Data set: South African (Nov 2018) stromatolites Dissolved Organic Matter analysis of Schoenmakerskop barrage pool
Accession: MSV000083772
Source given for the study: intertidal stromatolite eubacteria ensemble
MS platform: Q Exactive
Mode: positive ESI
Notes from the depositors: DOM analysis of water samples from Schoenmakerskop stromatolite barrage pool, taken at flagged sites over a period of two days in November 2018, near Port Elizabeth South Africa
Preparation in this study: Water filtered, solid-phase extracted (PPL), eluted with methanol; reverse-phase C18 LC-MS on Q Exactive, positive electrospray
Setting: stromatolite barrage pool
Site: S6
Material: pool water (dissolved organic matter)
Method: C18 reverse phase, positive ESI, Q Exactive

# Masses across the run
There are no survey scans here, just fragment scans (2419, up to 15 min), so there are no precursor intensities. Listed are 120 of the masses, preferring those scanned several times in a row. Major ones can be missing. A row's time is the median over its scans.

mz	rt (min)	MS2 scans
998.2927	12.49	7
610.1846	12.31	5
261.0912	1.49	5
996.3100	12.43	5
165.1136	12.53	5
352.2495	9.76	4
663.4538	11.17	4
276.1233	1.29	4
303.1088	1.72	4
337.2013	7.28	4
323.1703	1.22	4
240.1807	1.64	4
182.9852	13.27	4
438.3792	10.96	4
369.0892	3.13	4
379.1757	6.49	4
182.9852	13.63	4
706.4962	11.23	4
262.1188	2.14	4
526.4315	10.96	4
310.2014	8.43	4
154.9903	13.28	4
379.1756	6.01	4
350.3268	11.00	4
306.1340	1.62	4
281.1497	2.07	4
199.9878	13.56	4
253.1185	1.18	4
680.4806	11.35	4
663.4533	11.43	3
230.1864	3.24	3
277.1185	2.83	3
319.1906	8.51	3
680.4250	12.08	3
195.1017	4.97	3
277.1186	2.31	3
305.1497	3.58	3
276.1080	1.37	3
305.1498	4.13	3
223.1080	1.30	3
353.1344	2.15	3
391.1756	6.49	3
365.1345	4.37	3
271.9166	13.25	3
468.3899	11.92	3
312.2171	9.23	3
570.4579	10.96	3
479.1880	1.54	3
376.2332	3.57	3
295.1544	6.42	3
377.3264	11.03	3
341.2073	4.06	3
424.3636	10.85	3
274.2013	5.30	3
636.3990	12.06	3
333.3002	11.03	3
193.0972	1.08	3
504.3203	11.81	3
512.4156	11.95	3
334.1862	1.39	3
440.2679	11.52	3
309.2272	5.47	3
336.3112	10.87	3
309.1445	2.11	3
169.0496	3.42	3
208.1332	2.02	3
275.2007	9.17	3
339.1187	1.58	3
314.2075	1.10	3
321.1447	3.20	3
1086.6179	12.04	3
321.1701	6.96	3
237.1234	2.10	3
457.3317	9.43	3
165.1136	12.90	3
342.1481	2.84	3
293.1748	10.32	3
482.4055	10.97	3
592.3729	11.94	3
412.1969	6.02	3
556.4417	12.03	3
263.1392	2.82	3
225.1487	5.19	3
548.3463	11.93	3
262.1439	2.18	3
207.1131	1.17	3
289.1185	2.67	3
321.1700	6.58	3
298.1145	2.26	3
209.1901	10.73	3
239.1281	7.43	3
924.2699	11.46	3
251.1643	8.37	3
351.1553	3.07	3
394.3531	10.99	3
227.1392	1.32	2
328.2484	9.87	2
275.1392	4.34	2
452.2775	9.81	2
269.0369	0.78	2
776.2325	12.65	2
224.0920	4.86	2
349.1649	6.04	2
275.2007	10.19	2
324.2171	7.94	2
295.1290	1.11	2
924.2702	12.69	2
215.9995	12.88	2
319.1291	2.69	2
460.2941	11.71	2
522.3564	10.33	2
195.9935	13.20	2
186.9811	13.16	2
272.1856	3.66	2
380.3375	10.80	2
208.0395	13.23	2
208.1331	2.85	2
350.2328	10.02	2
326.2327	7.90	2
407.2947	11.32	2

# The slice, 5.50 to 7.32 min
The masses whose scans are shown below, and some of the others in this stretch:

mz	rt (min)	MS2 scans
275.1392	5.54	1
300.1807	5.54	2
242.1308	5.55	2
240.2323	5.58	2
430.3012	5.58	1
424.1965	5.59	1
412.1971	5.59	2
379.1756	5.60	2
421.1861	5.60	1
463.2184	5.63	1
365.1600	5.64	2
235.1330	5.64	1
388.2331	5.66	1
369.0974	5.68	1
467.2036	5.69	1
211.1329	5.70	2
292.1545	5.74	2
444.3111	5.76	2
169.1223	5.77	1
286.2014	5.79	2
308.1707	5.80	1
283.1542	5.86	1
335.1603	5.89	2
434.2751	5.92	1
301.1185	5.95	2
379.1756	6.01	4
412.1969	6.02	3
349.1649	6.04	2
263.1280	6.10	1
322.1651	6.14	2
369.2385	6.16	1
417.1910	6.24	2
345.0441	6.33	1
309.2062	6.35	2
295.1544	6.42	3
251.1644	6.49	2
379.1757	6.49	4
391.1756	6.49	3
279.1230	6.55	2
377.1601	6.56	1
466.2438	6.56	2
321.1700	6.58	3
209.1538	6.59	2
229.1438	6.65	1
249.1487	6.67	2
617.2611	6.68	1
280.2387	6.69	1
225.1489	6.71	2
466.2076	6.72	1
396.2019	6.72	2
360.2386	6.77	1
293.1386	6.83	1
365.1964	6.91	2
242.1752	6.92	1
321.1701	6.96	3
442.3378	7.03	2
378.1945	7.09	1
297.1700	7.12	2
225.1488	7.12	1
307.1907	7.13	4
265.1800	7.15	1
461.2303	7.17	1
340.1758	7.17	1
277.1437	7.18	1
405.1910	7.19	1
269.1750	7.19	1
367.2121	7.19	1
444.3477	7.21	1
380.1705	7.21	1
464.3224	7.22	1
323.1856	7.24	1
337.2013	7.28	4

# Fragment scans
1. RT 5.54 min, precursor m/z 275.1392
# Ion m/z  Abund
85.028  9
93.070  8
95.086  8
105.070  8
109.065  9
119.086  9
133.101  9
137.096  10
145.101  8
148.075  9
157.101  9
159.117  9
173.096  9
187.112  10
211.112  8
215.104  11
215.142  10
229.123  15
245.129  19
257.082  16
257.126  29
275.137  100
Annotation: Tentative composition C15H19N2O3+. Possibly formed in the source.
Annotated peaks:
  275.137: C15H19N2O3+ (precursor)
  245.129: C14H17N2O2+ (loss of CH2O)
  187.112: C13H15O+ (loss of C2H4N2O2)
  173.096: C12H13O+ (loss of C3H6N2O2)
  159.117: C12H15+ (loss of C3H4N2O3)
  157.101: C12H13+ (loss of C3H6N2O3)
  148.075: C9H10NO+ (loss of C6H9NO2)
  145.101: C11H13+ (loss of C4H6N2O3)
  137.096: C9H13O+ (loss of C6H6N2O2)
  119.086: C9H11+ (loss of C6H8N2O3)
  109.065: C7H9O+ (loss of C8H10N2O2)
  105.070: C8H9+ (loss of C7H10N2O3)
  95.086: C7H11+ (loss of C8H8N2O3)
  93.070: C7H9+ (loss of C8H10N2O3)
  85.028: C4H5O2+ (loss of C11H14N2O)

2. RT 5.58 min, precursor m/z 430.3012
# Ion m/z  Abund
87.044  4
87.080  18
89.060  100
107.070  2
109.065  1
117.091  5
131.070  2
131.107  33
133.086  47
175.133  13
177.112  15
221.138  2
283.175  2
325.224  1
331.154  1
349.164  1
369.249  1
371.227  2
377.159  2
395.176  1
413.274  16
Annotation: [M+NH4]+ of C19H40O9; best candidate, uncertain: CCCOCCOCCOCCOCCOCCOCCOCCOCCO. Class: Organooxygen compounds.
Chance of each structure for C19H40O9 [M+NH4]+:
  CCCOCCOCCOCCOCCOCCOCCOCCOCCO, p=0.55
  CC(C)OCCOCCOCCOCCOCCOCCOCCOCCO, p=0.07
  other, p=0.38
Annotated peaks:
  413.274: C19H41O9+ (loss of NH3)
  177.112: C8H17O4+
  175.133: C9H19O3+
  131.107: C7H15O2+
  117.091: C6H13O2+
  89.060: C4H9O2+
  87.080: C5H11O+
  87.044: C4H7O2+

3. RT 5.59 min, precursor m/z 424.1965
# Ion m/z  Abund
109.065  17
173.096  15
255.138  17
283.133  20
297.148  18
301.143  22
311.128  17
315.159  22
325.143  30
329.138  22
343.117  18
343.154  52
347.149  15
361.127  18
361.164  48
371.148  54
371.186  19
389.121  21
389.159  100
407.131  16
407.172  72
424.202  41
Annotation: C21H30NO8+; most likely C21H26O8 as [M+NH4]+. No structure assigned.
Annotated peaks:
  389.159: C21H25O7+ (loss of H2O + NH3)
  371.148: C21H23O6+ (loss of 2 H2O + NH3)
  361.164: C20H25O6+ (loss of CH5NO2)
  361.127: C19H21O7+
  347.149: C19H23O6+ (loss of C2H7NO2)
  343.154: C20H23O5+
  343.117: C19H19O6+
  329.138: C19H21O5+
  325.143: C20H21O4+
  315.159: C19H23O4+ (loss of C2H7NO4)
  311.128: C19H19O4+
  301.143: C18H21O4+ (loss of C3H9NO4)
  297.148: C19H21O3+
  283.133: C18H19O3+
  255.138: C17H19O2+ (loss of C4H11NO6)
  173.096: C12H13O+
  109.065: C7H9O+

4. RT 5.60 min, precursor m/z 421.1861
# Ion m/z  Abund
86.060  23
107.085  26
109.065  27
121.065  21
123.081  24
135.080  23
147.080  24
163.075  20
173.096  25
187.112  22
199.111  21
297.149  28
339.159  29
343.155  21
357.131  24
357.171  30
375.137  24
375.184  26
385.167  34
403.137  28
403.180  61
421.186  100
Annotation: C22H29O8+; most likely C22H28O8 as [M+H]+. No structure assigned.
Annotated peaks:
  421.186: C22H29O8+ (precursor)
  343.155: C20H23O5+ (loss of C2H6O3)
  339.159: C21H23O4+
  297.149: C19H21O3+ (loss of C3H8O5)
  199.111: C14H15O+
  187.112: C13H15O+
  173.096: C12H13O+
  163.075: C10H11O2+
  147.080: C10H11O+
  135.080: C9H11O+
  121.065: C8H9O+
  109.065: C7H9O+
  107.085: C8H11+

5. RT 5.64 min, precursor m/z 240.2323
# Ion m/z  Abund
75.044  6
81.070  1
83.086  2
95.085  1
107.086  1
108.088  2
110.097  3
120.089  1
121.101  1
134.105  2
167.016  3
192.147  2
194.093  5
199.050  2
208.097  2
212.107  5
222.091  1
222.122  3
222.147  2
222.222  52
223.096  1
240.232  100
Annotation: C15H30NO+; most likely C15H29NO as [M+H]+. No structure assigned.
Annotated peaks:
  240.232: C15H30NO+ (precursor)
  222.222: C15H28N+ (loss of H2O)
  110.097: C7H12N+ (loss of C8H18O)

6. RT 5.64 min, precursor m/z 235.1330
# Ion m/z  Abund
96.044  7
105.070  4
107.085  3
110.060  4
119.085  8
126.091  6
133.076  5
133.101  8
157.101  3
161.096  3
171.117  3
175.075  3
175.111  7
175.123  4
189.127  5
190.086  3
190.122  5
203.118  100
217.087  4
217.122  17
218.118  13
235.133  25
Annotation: Composition C14H19O3+; not identified further. This scan alone may not settle the call. Some main peaks are unassigned, so the spectrum may be mixed.

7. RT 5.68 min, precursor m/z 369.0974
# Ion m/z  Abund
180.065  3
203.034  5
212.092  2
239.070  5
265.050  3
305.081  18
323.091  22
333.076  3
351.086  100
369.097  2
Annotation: C20H17O7+; most likely C20H16O7 as [M+H]+. No structure assigned.
Chance of each structure for C20H16O7 [M+H]+:
  COc1cccc2c1C(=O)C1=C(C2=O)c2c(O)cc(CO)cc2C(O)C1O, p=0.06
  COc1cc2c(c3c1CC(C)(O)C(O)C3=O)C(=O)c1cccc(O)c1C2=O, p=0.04
  other, p=0.90
Annotated peaks:
  369.097: C20H17O7+ (precursor)
  351.086: C20H15O6+ (loss of H2O)
  323.091: C19H15O5+ (loss of CH2O2)
  305.081: C19H13O4+ (loss of CH2O2 + H2O)
  239.070: C15H11O3+ (loss of C5H6O4)
  203.034: C11H7O4+ (loss of C9H10O3)

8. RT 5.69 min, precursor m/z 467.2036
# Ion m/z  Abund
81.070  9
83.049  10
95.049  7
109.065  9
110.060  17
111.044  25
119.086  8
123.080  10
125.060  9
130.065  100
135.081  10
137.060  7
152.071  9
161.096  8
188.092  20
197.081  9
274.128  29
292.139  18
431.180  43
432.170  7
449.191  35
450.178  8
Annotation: Small ions: 152.071 C8H10NO2+, 137.060 C8H9O2+, 135.081 C9H11O+, 130.065 C9H8N+, 125.060 C7H9O2+, 119.086 C9H11+, 111.044 C6H7O2+, 110.060 C6H8NO+, 109.065 C7H9O+, 95.049 C6H7O+, 83.049 C5H7O+, 81.070 C6H9+. Often a marker: 130.065 (indole methylene); isomers are possible. No formula scored well. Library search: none.

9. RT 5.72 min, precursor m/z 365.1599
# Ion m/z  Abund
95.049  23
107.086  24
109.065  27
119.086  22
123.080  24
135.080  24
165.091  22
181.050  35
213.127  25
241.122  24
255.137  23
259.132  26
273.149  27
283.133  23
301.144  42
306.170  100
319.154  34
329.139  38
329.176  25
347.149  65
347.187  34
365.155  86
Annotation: Losses from the precursor: H2O to 347.149, 2 H2O to 329.139, CH2O2 to 319.154, CH2O2 + H2O to 301.144. Small ions: 165.091 C10H13O2+, 135.080 C9H11O+, 119.086 C9H11+, 109.065 C7H9O+, 107.086 C8H11+, 95.049 C6H7O+. No formula scored well. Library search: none.

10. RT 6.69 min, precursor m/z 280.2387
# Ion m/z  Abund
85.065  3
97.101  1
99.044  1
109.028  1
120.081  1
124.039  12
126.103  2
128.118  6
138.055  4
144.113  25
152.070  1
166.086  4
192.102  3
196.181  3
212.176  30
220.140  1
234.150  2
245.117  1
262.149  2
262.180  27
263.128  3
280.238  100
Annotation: Tentative composition C16H30N3O+. The call may need more than this one scan.
Annotated peaks:
  280.238: C16H30N3O+ (precursor)
  212.176: C11H22N3O+ (loss of C5H8)
  196.181: C11H22N3+ (loss of C5H8O)
  144.113: C6H14N3O+ (loss of C10H16)
  128.118: C6H14N3+ (loss of C10H16O)
  126.103: C6H12N3+ (loss of C10H18O)
  120.081: C8H10N+ (loss of C8H20N2O)
  85.065: C5H9O+ (loss of C11H21N3)

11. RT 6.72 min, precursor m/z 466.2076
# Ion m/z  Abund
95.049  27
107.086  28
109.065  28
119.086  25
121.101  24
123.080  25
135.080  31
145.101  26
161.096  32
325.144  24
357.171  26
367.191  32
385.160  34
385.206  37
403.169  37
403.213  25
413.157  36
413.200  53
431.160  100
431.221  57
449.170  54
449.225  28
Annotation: Tentative composition C23H32NO9+.
Annotated peaks:
  357.171: C21H25O5+ (loss of C2H7NO4)
  325.144: C20H21O4+
  161.096: C11H13O+
  145.101: C11H13+
  135.080: C9H11O+
  119.086: C9H11+
  109.065: C7H9O+
  107.086: C8H11+
  95.049: C6H7O+

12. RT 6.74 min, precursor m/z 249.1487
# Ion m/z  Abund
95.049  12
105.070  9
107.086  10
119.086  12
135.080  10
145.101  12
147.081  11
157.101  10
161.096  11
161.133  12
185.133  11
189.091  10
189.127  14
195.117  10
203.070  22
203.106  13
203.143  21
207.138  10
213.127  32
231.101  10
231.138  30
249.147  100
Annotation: C15H21O3+; most likely C15H20O3 as [M+H]+. No structure assigned.
Annotated peaks:
  249.147: C15H21O3+ (precursor)
  231.138: C15H19O2+ (loss of H2O)
  213.127: C15H17O+ (loss of 2 H2O)
  207.138: C13H19O2+ (loss of C2H2O)
  203.143: C14H19O+ (loss of CH2O2)
  203.106: C13H15O2+ (loss of C2H6O)
  195.117: C15H15+ (loss of 3 H2O)
  189.127: C13H17O+ (loss of C2H4O2)
  189.091: C12H13O2+ (loss of C3H8O)
  185.133: C14H17+ (loss of CH2O2 + H2O)
  161.133: C12H17+ (loss of C3H4O3)
  161.096: C11H13O+ (loss of C4H8O2)
  157.101: C12H13+ (loss of C3H8O3)
  147.081: C10H11O+ (loss of C5H10O2)
  145.101: C11H13+ (loss of C4H8O3)
  135.080: C9H11O+ (loss of C6H10O2)
  119.086: C9H11+ (loss of C6H10O3)
  107.086: C8H11+ (loss of C7H10O3)
  105.070: C8H9+ (loss of C7H12O3)
  95.049: C6H7O+ (loss of C9H14O2)

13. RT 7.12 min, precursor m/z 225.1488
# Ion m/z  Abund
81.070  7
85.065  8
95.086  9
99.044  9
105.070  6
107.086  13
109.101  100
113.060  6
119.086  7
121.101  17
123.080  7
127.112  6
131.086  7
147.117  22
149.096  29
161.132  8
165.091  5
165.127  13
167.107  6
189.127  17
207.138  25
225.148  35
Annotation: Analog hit: 7-methylidene-10-oxo-4-propan-2-ylundec-5-enoic acid | C=C(C=CC(CCC(=O)O)C(C)C)CCC(C)=O | [M+H]+ | delta -28.0313 | -C2H4. Ion C13H21O3+, neutral C13H20O3. The formula is firmer than the structure.
Annotated peaks:
  225.148: C13H21O3+ (precursor)
  207.138: C13H19O2+ (loss of H2O)
  189.127: C13H17O+ (loss of 2 H2O)
  167.107: C10H15O2+ (loss of C3H6O)
  165.127: C11H17O+ (loss of C2H4O2)
  165.091: C10H13O2+ (loss of C3H8O)
  161.132: C12H17+ (loss of CH2O2 + H2O)
  149.096: C10H13O+ (loss of C3H8O2)
  147.117: C11H15+ (loss of C2H6O3)
  131.086: C10H11+
  127.112: C8H15O+ (loss of C5H6O2)
  119.086: C9H11+ (loss of C4H10O3)
  113.060: C6H9O2+ (loss of C7H12O)
  109.101: C8H13+ (loss of C5H8O3)
  107.086: C8H11+ (loss of C5H10O3)
  105.070: C8H9+ (loss of C5H12O3)
  99.044: C5H7O2+ (loss of C8H14O)
  95.086: C7H11+ (loss of C6H10O3)
  85.065: C5H9O+ (loss of C8H12O2)
  81.070: C6H9+ (loss of C7H12O3)

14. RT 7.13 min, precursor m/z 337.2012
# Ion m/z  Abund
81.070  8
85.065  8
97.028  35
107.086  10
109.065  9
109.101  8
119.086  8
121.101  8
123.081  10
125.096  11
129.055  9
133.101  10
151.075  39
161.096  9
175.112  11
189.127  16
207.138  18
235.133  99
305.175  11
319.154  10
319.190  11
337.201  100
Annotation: Composition C19H29O5+; not identified further.
Annotated peaks:
  337.201: C19H29O5+ (precursor)
  319.190: C19H27O4+ (loss of H2O)
  305.175: C18H25O4+ (loss of CH4O)
  235.133: C14H19O3+ (loss of C5H10O2)
  207.138: C13H19O2+ (loss of C6H10O3)
  189.127: C13H17O+ (loss of C6H12O4)
  175.112: C12H15O+ (loss of C7H14O4)
  161.096: C11H13O+ (loss of C8H16O4)
  151.075: C9H11O2+ (loss of C10H18O3)
  129.055: C6H9O3+
  125.096: C8H13O+
  119.086: C9H11+
  109.101: C8H13+
  109.065: C7H9O+
  107.086: C8H11+
  97.028: C5H5O2+
  85.065: C5H9O+
  81.070: C6H9+

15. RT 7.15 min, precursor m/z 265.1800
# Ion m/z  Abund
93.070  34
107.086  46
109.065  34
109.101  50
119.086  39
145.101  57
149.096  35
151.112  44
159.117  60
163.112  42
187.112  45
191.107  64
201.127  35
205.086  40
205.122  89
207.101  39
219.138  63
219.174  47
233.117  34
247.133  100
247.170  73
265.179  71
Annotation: Composition C16H25O3+; not identified further.
Annotated peaks:
  265.179: C16H25O3+ (precursor)
  247.170: C16H23O2+ (loss of H2O)
  219.174: C15H23O+ (loss of CH2O2)
  219.138: C14H19O2+ (loss of C2H6O)
  207.101: C12H15O3+ (loss of C4H10)
  205.122: C13H17O2+ (loss of C3H8O)
  201.127: C14H17O+
  191.107: C12H15O2+ (loss of C4H10O)
  187.112: C13H15O+
  163.112: C11H15O+ (loss of C5H10O2)
  159.117: C12H15+ (loss of C4H10O3)
  151.112: C10H15O+ (loss of C6H10O2)
  149.096: C10H13O+ (loss of C6H12O2)
  145.101: C11H13+ (loss of C5H12O3)
  119.086: C9H11+ (loss of C7H14O3)
  109.101: C8H13+ (loss of C8H12O3)
  109.065: C7H9O+ (loss of C9H16O2)
  107.086: C8H11+ (loss of C8H14O3)
  93.070: C7H9+ (loss of C9H16O3)

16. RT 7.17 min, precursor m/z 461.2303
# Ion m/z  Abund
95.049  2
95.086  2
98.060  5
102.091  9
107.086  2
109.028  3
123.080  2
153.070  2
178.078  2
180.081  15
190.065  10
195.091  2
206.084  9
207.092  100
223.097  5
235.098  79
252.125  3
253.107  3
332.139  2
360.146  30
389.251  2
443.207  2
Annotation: C25H29N6O3+; most likely C25H28N6O3 as [M+H]+. No structure assigned. Class: Benzene and substituted derivatives.
Annotated peaks:
  360.146: C20H18N5O2+ (loss of C5H11NO)
  235.098: C14H11N4+
  223.097: C13H11N4+
  207.092: C14H11N2+
  190.065: C14H8N+
  180.081: C13H10N+
  102.091: C5H12NO+
  98.060: C5H8NO+

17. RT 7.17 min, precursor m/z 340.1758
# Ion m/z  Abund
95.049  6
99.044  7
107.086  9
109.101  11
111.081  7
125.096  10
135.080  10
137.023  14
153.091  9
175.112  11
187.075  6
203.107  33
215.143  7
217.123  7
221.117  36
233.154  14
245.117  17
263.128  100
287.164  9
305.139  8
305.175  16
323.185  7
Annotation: C17H26NO6+; most likely C17H22O6 as [M+NH4]+. No structure assigned.
Annotated peaks:
  305.139: C17H21O5+ (loss of H2O + NH3)
  263.128: C15H19O4+ (loss of C2H7NO2)
  245.117: C15H17O3+
  233.154: C15H21O2+ (loss of C2H5NO4)
  221.117: C13H17O3+ (loss of C4H9NO3)
  217.123: C14H17O2+ (loss of C3H9NO4)
  215.143: C15H19O+ (loss of C2H7NO5)
  203.107: C13H15O2+ (loss of C4H11NO4)
  187.075: C12H11O2+
  175.112: C12H15O+ (loss of C5H11NO5)
  153.091: C9H13O2+ (loss of C8H13NO4)
  137.023: C7H5O3+
  135.080: C9H11O+
  125.096: C8H13O+
  111.081: C7H11O+
  109.101: C8H13+
  107.086: C8H11+
  99.044: C5H7O2+
  95.049: C6H7O+

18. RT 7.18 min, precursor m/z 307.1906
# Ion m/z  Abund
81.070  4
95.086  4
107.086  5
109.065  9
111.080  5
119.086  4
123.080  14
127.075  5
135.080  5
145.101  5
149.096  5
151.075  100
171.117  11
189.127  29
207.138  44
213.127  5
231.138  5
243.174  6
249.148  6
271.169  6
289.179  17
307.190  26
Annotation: Composition C18H27O4+; not identified further.
Annotated peaks:
  307.190: C18H27O4+ (precursor)
  289.179: C18H25O3+ (loss of H2O)
  271.169: C18H23O2+ (loss of 2 H2O)
  249.148: C15H21O3+ (loss of C3H6O)
  243.174: C17H23O+ (loss of CH2O2 + H2O)
  231.138: C15H19O2+ (loss of C3H8O2)
  213.127: C15H17O+
  207.138: C13H19O2+ (loss of C5H8O2)
  189.127: C13H17O+ (loss of C5H10O3)
  171.117: C13H15+ (loss of C5H12O4)
  151.075: C9H11O2+ (loss of C9H16O2)
  149.096: C10H13O+ (loss of C8H14O3)
  145.101: C11H13+ (loss of C7H14O4)
  135.080: C9H11O+ (loss of C9H16O3)
  127.075: C7H11O2+ (loss of C11H16O2)
  119.086: C9H11+ (loss of C9H16O4)
  111.080: C7H11O+ (loss of C11H16O3)
  109.065: C7H9O+ (loss of C11H18O3)
  107.086: C8H11+
  95.086: C7H11+
  81.070: C6H9+

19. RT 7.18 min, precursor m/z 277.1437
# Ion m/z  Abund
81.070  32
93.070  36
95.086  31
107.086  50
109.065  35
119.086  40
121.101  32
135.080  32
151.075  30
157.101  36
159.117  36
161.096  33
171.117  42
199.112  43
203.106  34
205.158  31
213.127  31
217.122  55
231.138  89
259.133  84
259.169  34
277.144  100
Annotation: Composition C16H21O4+; not identified further.
Annotated peaks:
  277.144: C16H21O4+ (precursor)
  259.133: C16H19O3+ (loss of H2O)
  231.138: C15H19O2+ (loss of CH2O2)
  217.122: C14H17O2+ (loss of C2H4O2)
  213.127: C15H17O+ (loss of CH2O2 + H2O)
  205.158: C14H21O+ (loss of C2O3)
  203.106: C13H15O2+ (loss of C3H6O2)
  199.112: C14H15O+ (loss of C2H6O3)
  171.117: C13H15+ (loss of C3H6O4)
  161.096: C11H13O+ (loss of C5H8O3)
  159.117: C12H15+ (loss of C4H6O4)
  157.101: C12H13+ (loss of C4H8O4)
  151.075: C9H11O2+ (loss of C7H10O2)
  135.080: C9H11O+ (loss of C7H10O3)
  119.086: C9H11+ (loss of C7H10O4)
  109.065: C7H9O+ (loss of C9H12O3)
  107.086: C8H11+ (loss of C8H10O4)
  95.086: C7H11+ (loss of C9H10O4)
  93.070: C7H9+ (loss of C9H12O4)
  81.070: C6H9+ (loss of C10H12O4)

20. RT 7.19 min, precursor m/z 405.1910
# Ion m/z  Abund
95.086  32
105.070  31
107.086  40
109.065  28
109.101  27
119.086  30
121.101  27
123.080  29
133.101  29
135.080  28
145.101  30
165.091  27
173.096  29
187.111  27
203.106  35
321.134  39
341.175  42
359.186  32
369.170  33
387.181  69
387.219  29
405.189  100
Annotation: Composition C22H29O7+; not identified further.
Annotated peaks:
  405.189: C22H29O7+ (precursor)
  387.181: C22H27O6+ (loss of H2O)
  369.170: C22H25O5+ (loss of 2 H2O)
  341.175: C21H25O4+ (loss of CH2O2 + H2O)
  203.106: C13H15O2+
  187.111: C13H15O+
  173.096: C12H13O+
  165.091: C10H13O2+
  145.101: C11H13+
  135.080: C9H11O+
  119.086: C9H11+
  109.101: C8H13+
  109.065: C7H9O+
  107.086: C8H11+
  105.070: C8H9+
  95.086: C7H11+

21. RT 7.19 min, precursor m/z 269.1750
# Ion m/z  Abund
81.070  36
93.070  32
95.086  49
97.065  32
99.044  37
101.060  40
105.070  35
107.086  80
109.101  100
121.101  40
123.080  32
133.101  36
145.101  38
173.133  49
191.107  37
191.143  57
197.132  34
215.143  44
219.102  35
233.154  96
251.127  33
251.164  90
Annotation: Composition C15H25O4+; not identified further.
Annotated peaks:
  251.164: C15H23O3+ (loss of H2O)
  233.154: C15H21O2+ (loss of 2 H2O)
  215.143: C15H19O+ (loss of 3 H2O)
  197.132: C15H17+
  191.143: C13H19O+ (loss of C2H6O3)
  191.107: C12H15O2+
  173.133: C13H17+
  145.101: C11H13+
  109.101: C8H13+ (loss of C7H12O4)
  107.086: C8H11+ (loss of C7H14O4)
  105.070: C8H9+ (loss of C7H16O4)
  101.060: C5H9O2+ (loss of C10H16O2)
  99.044: C5H7O2+ (loss of C10H18O2)
  97.065: C6H9O+ (loss of C9H16O3)
  95.086: C7H11+ (loss of C8H14O4)
  93.070: C7H9+ (loss of C8H16O4)
  81.070: C6H9+ (loss of C9H16O4)

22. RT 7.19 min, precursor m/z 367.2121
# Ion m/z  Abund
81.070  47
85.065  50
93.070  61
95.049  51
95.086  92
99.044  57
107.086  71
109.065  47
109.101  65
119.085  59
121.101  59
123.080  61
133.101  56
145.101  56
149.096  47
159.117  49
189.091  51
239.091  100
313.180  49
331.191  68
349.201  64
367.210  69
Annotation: Tentative composition C20H31O6+.
Annotated peaks:
  367.210: C20H31O6+ (precursor)
  349.201: C20H29O5+ (loss of H2O)
  331.191: C20H27O4+ (loss of 2 H2O)
  313.180: C20H25O3+ (loss of 3 H2O)
  239.091: C12H15O5+ (loss of C8H16O)
  189.091: C12H13O2+ (loss of C8H18O4)
  159.117: C12H15+
  149.096: C10H13O+
  145.101: C11H13+
  119.085: C9H11+
  109.101: C8H13+
  109.065: C7H9O+
  107.086: C8H11+
  99.044: C5H7O2+
  95.086: C7H11+
  95.049: C6H7O+
  93.070: C7H9+
  85.065: C5H9O+
  81.070: C6H9+

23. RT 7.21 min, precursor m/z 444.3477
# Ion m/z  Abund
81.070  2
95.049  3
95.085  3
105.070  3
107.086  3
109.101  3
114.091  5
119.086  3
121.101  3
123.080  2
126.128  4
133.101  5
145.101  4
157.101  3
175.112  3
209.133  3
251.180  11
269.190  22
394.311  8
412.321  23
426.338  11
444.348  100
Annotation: Composition C28H46NO3+; not identified further. Class: Steroids and steroid derivatives.
Annotated peaks:
  444.348: C28H46NO3+ (precursor)
  426.338: C28H44NO2+ (loss of H2O)
  412.321: C27H42NO2+ (loss of CH4O)
  394.311: C27H40NO+
  269.190: C19H25O+ (loss of C9H21NO2)
  209.133: C16H17+
  175.112: C12H15O+
  157.101: C12H13+
  145.101: C11H13+
  126.128: C8H16N+
  119.086: C9H11+
  114.091: C6H12NO+
  109.101: C8H13+
  107.086: C8H11+
  105.070: C8H9+
  95.085: C7H11+
  95.049: C6H7O+
  81.070: C6H9+

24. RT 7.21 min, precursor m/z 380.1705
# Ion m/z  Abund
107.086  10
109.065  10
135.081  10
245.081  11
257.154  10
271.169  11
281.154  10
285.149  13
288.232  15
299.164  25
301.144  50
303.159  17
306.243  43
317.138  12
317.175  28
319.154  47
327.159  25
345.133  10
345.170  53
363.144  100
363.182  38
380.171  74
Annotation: C19H26NO7+; most likely C19H22O7 as [M+NH4]+. No structure assigned.
Annotated peaks:
  380.171: C19H26NO7+ (precursor)
  363.144: C19H23O7+ (loss of NH3)
  345.133: C19H21O6+ (loss of H2O + NH3)
  319.154: C18H23O5+ (loss of CH3NO2)
  317.138: C18H21O5+ (loss of CH5NO2)
  303.159: C18H23O4+ (loss of CH3NO3)
  301.144: C18H21O4+ (loss of CH5NO3)
  285.149: C18H21O3+ (loss of CH5NO4)
  271.169: C18H23O2+ (loss of CH3NO5)
  257.154: C17H21O2+ (loss of C2H5NO5)
  245.081: C14H13O4+ (loss of C5H13NO3)
  135.081: C9H11O+
  109.065: C7H9O+
  107.086: C8H11+

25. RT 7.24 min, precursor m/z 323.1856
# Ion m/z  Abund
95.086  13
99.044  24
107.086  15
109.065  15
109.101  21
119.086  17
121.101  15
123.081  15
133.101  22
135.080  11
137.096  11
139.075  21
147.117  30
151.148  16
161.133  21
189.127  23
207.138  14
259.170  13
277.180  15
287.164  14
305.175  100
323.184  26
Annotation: Composition C18H27O5+; not identified further.
Annotated peaks:
  323.184: C18H27O5+ (precursor)
  305.175: C18H25O4+ (loss of H2O)
  287.164: C18H23O3+ (loss of 2 H2O)
  277.180: C17H25O3+ (loss of CH2O2)
  259.170: C17H23O2+ (loss of CH2O2 + H2O)
  207.138: C13H19O2+ (loss of C5H8O3)
  189.127: C13H17O+ (loss of C5H10O4)
  161.133: C12H17+ (loss of C6H10O5)
  151.148: C11H19+ (loss of C7H8O5)
  147.117: C11H15+ (loss of C7H12O5)
  139.075: C8H11O2+ (loss of C10H16O3)
  137.096: C9H13O+ (loss of C9H14O4)
  135.080: C9H11O+ (loss of C9H16O4)
  119.086: C9H11+
  109.101: C8H13+
  109.065: C7H9O+
  107.086: C8H11+
  99.044: C5H7O2+
  95.086: C7H11+

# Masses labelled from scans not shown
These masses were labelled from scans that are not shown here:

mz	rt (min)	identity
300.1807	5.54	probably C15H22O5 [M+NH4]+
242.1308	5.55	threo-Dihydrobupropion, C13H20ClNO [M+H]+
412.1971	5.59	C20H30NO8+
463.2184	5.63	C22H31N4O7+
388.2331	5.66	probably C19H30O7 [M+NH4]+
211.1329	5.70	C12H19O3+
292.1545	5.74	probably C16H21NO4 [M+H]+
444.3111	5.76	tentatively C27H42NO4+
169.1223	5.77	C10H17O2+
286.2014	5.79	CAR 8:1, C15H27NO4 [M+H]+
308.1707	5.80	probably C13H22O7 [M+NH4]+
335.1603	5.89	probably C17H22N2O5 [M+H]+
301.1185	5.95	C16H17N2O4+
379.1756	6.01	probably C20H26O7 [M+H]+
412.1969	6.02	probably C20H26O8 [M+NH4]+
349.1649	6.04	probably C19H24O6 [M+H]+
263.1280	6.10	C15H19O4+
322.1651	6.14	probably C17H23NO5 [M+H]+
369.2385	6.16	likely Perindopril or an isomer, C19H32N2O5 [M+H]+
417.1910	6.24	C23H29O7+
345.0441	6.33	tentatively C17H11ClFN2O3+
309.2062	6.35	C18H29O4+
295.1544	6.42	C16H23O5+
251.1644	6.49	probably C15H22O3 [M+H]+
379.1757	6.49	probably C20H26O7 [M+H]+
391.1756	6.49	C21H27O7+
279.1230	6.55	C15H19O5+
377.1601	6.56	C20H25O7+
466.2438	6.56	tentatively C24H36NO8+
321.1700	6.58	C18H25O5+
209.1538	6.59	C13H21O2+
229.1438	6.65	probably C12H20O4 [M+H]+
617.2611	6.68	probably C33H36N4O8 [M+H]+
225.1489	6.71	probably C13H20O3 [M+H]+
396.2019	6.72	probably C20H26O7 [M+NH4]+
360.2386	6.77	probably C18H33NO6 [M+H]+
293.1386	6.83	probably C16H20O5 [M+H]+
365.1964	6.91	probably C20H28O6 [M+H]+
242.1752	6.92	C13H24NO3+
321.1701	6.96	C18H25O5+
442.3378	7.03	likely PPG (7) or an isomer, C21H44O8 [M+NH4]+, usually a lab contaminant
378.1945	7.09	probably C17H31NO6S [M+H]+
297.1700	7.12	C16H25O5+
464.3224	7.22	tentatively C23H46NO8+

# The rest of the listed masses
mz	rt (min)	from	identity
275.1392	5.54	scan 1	tentatively C15H19N2O3+
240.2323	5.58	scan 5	probably C15H29NO [M+H]+
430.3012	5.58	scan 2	tentatively CCCOCCOCCOCCOCCOCCOCCOCCOCCO, C19H40O9 [M+NH4]+, usually a lab contaminant
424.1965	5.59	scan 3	probably C21H26O8 [M+NH4]+
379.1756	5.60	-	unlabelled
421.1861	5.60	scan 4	probably C22H28O8 [M+H]+
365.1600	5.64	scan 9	unlabelled
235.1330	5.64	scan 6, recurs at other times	probably C14H19O3+ (the spectrum may be mixed) (perhaps background, or a peak's tail)
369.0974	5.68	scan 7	probably C20H16O7 [M+H]+
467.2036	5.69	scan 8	unlabelled
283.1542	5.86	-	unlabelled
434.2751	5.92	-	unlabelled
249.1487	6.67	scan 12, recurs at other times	probably C15H20O3 [M+H]+ (perhaps background, or a peak's tail)
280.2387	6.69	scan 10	tentatively C16H30N3O+
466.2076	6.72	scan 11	tentatively C23H32NO9+
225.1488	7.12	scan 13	probably C13H20O3 [M+H]+
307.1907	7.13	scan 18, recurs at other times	C18H27O4+ (perhaps background, or a peak's tail)
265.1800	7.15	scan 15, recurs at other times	C16H25O3+ (perhaps background, or a peak's tail)
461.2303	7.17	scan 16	probably C25H28N6O3 [M+H]+
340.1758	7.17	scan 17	probably C17H22O6 [M+NH4]+
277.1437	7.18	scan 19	C16H21O4+
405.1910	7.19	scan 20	C22H29O7+
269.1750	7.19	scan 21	C15H25O4+
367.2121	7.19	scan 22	tentatively C20H31O6+
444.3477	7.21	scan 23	C28H46NO3+
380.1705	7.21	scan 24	probably C19H22O7 [M+NH4]+
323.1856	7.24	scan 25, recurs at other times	C18H27O5+ (perhaps background, or a peak's tail)
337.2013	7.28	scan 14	C19H29O5+